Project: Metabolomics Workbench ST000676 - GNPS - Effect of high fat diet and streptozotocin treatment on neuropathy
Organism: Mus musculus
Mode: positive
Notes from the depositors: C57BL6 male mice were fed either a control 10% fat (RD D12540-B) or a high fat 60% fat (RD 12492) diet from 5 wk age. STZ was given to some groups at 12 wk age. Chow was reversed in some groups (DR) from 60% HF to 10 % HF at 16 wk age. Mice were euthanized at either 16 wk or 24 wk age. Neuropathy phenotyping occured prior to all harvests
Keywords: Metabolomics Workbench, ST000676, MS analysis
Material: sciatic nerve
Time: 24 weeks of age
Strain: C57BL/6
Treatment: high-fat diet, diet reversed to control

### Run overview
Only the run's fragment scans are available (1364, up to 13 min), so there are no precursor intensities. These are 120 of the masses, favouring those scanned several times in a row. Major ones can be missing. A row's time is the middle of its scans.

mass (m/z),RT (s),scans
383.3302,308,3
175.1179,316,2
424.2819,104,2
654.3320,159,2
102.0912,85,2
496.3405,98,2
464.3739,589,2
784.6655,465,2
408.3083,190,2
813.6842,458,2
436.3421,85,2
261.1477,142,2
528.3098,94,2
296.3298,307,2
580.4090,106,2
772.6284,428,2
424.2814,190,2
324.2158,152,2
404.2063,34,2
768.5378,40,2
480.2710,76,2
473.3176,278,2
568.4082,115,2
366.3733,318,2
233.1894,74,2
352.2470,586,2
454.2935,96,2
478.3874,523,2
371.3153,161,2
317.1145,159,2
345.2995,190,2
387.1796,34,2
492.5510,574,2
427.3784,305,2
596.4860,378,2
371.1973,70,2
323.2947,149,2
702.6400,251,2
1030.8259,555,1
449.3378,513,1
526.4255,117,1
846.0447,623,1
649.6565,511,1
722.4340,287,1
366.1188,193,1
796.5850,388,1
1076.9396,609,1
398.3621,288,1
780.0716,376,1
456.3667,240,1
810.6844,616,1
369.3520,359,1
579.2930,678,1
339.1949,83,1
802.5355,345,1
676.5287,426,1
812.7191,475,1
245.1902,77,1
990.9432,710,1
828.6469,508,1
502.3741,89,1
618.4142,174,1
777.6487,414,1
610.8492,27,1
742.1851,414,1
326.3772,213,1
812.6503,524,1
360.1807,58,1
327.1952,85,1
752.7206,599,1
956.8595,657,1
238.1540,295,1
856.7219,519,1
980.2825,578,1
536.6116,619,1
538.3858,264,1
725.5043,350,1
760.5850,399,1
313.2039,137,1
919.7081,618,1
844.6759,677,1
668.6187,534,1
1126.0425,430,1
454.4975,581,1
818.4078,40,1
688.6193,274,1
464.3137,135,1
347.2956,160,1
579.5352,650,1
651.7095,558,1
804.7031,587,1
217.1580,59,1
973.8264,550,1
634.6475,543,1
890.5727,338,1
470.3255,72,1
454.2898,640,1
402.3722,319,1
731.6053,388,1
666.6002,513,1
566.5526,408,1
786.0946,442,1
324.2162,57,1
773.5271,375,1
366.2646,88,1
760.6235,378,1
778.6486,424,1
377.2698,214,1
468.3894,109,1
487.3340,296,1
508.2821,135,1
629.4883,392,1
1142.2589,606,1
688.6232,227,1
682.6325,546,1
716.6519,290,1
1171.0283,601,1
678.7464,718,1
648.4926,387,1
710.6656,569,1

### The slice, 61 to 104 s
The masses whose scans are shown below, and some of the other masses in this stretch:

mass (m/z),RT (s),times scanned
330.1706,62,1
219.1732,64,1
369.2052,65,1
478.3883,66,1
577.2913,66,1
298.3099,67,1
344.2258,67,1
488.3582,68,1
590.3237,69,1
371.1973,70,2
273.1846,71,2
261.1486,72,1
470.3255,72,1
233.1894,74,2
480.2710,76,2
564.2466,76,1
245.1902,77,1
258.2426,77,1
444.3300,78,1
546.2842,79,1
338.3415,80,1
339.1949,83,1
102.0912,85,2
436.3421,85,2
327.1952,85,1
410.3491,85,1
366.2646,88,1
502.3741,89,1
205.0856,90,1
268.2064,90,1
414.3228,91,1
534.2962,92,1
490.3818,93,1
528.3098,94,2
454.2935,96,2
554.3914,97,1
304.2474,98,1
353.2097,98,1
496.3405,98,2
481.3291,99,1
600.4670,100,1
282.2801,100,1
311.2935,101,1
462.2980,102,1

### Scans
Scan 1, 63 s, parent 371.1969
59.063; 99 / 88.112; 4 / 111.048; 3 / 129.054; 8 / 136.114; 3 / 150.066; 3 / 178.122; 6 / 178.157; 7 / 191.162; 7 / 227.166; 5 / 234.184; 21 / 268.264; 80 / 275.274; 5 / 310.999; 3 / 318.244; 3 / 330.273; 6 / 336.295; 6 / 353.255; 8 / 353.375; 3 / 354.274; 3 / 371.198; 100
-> Ion formula C21H27N2O4+; adduct and structure open. This ion alone may not settle the call.

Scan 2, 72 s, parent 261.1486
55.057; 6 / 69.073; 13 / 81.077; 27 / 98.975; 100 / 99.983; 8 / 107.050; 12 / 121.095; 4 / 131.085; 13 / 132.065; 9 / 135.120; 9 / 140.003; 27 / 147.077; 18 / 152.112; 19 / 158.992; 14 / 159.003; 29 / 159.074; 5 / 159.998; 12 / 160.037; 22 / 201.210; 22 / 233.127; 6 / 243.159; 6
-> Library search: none. No formula scored well. Small ions: 131.085 C10H11+, 107.050 C7H7O+.

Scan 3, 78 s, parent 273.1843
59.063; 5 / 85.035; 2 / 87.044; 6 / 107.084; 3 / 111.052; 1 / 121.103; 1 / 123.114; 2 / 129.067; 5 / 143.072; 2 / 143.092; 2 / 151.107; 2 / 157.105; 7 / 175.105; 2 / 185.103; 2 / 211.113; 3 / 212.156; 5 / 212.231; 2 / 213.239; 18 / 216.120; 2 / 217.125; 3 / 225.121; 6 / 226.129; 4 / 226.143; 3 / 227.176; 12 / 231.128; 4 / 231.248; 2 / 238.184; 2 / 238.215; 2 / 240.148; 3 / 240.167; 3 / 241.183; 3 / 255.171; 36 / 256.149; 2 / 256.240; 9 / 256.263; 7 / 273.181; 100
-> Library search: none. No formula scored well. Small ions: 87.044 C4H7O2+.

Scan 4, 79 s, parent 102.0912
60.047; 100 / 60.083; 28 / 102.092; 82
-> Best ion formula, uncertain: C5H12NO+.

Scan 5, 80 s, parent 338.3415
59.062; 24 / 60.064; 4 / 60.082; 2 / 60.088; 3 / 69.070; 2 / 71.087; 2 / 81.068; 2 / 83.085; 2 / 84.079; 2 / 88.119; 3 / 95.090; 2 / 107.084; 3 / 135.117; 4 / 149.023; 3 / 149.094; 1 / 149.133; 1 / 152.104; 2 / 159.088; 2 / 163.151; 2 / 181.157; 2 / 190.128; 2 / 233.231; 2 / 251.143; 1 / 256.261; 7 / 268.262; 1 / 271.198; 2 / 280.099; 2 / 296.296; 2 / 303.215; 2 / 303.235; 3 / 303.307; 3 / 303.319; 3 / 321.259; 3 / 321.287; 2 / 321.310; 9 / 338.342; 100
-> Best ion formula, uncertain: C22H44NO+. This spectrum alone may not be enough to confirm it.

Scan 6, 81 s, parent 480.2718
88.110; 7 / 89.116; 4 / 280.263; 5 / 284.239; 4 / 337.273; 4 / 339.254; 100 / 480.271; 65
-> Ion formula C22H43NO8P+; adduct and structure open. This scan alone may not settle the call.
Annotated peaks: m/z 280.263 C18H34NO+ | m/z 337.273 C21H37O3+ | m/z 339.254 C20H35O4+ | m/z 480.271 precursor

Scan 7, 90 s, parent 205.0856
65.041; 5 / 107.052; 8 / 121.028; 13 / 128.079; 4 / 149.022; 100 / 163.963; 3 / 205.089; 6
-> [M+H-H2O]+ of C12H14O4; best candidate, uncertain: Monobutyl phthalate, CCCCOC(=O)c1ccccc1C(=O)O. Class: Benzene and substituted derivatives. This scan alone may not settle the call.
Annotated peaks: m/z 121.028 C7H5O2+ (C5H8O lost) | m/z 149.022 C8H5O3+ (C4H8 lost)
Structure candidates for C12H14O4 [M+H-H2O]+, most likely first: Monobutyl phthalate, CCCCOC(=O)c1ccccc1C(=O)O, p=53% | none of these, p=47%

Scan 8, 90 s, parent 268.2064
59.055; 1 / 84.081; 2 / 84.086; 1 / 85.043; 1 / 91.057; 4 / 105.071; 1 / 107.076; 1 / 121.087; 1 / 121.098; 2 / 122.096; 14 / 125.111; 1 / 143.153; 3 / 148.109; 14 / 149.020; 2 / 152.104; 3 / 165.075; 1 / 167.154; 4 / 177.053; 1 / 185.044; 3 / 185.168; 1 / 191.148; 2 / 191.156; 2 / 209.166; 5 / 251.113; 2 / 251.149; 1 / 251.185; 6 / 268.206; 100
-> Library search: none. No formula scored well. Small ions: 122.096 C8H12N+, 84.081 C5H10N+.

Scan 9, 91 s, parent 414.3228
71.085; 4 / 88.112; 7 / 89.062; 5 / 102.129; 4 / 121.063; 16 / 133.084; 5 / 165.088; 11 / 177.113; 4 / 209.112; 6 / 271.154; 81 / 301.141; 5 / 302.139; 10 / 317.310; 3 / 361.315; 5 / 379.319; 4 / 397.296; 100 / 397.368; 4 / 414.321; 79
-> Best ion formula, uncertain: C23H44NO5+. This scan alone may not settle the call.
Annotated peaks: m/z 271.154 C14H23O5+ | m/z 397.296 C23H41O5+ (NH3 lost) | m/z 414.321 precursor
Structure candidates for C23H40O5 [M+NH4]+, most likely first: CCCCCCC(C)(C)c1ccc(OCCOCCOCCOCCO)cc1, p=22% | nonoxynol 4, CCCCCCCCCc1ccc(OCCOCCOCCOCCO)cc1, p=5% | none of these, p=73%

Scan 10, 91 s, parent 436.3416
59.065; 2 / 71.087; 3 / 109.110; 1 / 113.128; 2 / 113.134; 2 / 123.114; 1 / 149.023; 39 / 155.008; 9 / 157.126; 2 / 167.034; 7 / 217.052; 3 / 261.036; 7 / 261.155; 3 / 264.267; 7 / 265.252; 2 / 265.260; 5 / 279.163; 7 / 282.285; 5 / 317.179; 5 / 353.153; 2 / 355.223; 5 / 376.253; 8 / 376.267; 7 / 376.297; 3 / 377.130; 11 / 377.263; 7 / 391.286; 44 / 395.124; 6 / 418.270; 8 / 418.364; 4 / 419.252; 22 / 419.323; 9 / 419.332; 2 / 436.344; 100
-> Best ion formula, uncertain: C26H46NO4+.

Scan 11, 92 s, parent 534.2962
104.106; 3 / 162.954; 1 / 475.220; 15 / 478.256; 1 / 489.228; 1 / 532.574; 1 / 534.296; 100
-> Ion C24H50KNO7P+, likely [M+K]+ of C24H50NO7P; structure open. Class: Glycerophospholipids.
Annotated peaks: m/z 104.106 C5H14NO+ | m/z 475.220 C21H41KO7P+ (C3H9N lost) | m/z 534.296 precursor

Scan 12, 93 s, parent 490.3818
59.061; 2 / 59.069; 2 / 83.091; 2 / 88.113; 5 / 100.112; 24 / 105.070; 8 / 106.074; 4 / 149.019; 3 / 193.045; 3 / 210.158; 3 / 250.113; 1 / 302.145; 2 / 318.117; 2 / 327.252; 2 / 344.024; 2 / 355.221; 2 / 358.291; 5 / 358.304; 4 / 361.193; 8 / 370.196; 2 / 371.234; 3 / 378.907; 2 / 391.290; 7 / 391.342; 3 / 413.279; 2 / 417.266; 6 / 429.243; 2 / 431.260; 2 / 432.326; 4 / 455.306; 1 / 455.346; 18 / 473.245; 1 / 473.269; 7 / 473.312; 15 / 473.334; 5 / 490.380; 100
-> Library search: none. No formula scored well. Losses from the precursor: H2O + NH3 to 455.346. Small ions: 105.070 C8H9+, 100.112 C6H14N+, 59.061 C2H7N2+.

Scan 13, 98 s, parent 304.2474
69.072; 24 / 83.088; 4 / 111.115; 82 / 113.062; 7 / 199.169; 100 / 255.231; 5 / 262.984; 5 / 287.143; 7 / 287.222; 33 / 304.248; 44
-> Best ion formula, uncertain: C16H34NO4+. This ion alone may not settle the call.
Annotated peaks: m/z 199.169 C12H23O2+ | m/z 287.222 C16H31O4+ (NH3 lost) | m/z 304.248 precursor

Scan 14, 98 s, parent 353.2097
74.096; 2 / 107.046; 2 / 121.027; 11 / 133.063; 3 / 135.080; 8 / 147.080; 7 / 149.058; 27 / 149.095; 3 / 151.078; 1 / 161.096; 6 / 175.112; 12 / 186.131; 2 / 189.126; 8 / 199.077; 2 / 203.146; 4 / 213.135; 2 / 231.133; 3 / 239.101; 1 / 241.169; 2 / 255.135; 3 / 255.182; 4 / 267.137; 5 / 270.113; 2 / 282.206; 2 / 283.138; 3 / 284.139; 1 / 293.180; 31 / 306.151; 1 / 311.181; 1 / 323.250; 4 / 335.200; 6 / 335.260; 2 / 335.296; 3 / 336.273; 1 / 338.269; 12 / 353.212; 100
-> Best ion formula, uncertain: C23H29O3+. This scan alone may not settle the call.

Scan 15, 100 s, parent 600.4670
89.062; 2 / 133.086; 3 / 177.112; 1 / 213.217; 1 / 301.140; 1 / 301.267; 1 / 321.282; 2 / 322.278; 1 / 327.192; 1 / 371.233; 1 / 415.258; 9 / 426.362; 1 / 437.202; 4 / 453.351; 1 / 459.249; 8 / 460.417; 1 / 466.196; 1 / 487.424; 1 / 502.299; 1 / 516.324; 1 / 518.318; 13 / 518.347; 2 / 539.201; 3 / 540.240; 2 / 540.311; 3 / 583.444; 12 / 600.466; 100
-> Best ion formula, uncertain: C30H66NO10+. This scan alone may not settle the call.

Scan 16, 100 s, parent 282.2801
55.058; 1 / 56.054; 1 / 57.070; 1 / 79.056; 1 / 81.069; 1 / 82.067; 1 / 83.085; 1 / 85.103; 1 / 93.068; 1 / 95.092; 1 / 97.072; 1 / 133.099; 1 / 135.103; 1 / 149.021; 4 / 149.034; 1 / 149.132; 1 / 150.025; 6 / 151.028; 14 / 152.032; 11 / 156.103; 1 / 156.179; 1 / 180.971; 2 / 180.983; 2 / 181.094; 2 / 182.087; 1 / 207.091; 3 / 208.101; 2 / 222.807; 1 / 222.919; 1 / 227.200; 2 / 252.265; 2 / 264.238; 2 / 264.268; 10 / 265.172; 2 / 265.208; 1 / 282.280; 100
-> Best ion formula, uncertain: C18H36NO+.

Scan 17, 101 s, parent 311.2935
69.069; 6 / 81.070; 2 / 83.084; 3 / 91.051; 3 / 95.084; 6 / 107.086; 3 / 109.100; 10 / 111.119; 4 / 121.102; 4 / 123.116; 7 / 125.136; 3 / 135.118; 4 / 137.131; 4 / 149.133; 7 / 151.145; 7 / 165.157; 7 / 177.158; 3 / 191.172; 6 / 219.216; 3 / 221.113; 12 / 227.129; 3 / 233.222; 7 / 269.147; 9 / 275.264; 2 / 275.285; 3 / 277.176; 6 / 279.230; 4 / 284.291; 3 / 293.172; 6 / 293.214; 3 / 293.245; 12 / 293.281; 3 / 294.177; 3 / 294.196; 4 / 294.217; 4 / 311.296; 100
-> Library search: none. No formula scored well. Losses from the precursor: H2O to 293.281. Small ions: 123.116 C9H15+, 107.086 C8H11+, 83.084 C6H11+, 81.070 C6H9+, 69.069 C5H9+.

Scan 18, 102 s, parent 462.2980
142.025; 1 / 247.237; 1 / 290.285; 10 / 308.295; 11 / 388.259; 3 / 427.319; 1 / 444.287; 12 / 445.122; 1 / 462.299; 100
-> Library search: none. Tentative formulas, best first: C23H45NO6P+ 0.83. If right, neutral C23H44NO6P, [M+H]+. Assuming C23H45NO6P+: assigned product ions: 444.287 C23H43NO5P+, 388.259 C20H39NO4P+, 308.295 C20H38NO+, 290.285 C20H36N+, 142.025 C2H9NO4P+. Losses from the precursor: H2O to 444.287.

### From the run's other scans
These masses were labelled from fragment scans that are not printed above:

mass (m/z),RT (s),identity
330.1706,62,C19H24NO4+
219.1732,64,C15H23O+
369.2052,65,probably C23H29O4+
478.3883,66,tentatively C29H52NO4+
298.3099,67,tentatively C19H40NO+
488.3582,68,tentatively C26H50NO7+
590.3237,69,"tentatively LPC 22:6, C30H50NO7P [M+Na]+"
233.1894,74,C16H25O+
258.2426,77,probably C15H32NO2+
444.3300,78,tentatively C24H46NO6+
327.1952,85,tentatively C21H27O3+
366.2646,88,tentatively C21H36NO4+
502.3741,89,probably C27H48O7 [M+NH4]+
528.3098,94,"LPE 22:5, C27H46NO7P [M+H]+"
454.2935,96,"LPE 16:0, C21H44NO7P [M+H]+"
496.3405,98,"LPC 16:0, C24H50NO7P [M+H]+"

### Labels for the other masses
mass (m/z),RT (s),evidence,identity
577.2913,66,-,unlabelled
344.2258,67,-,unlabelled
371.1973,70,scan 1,probably C21H27N2O4+
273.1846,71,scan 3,unlabelled
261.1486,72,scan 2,unlabelled
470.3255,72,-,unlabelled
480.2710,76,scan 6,probably C22H43NO8P+
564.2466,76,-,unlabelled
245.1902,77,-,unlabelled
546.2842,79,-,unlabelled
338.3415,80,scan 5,tentatively C22H44NO+
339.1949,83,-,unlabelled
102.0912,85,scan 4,tentatively C5H12NO+
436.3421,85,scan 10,tentatively C26H46NO4+
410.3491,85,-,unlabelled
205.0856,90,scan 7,"tentatively Monobutyl phthalate, C12H14O4 [M+H-H2O]+, usually a lab contaminant"
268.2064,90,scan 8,unlabelled
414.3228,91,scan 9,tentatively C23H44NO5+
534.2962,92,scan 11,probably C24H50NO7P [M+K]+
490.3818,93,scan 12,unlabelled
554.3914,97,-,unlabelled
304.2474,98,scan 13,tentatively C16H34NO4+
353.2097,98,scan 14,tentatively C23H29O3+
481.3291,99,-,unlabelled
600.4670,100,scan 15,tentatively C30H66NO10+
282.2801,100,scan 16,tentatively C18H36NO+
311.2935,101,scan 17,unlabelled
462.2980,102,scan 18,unlabelled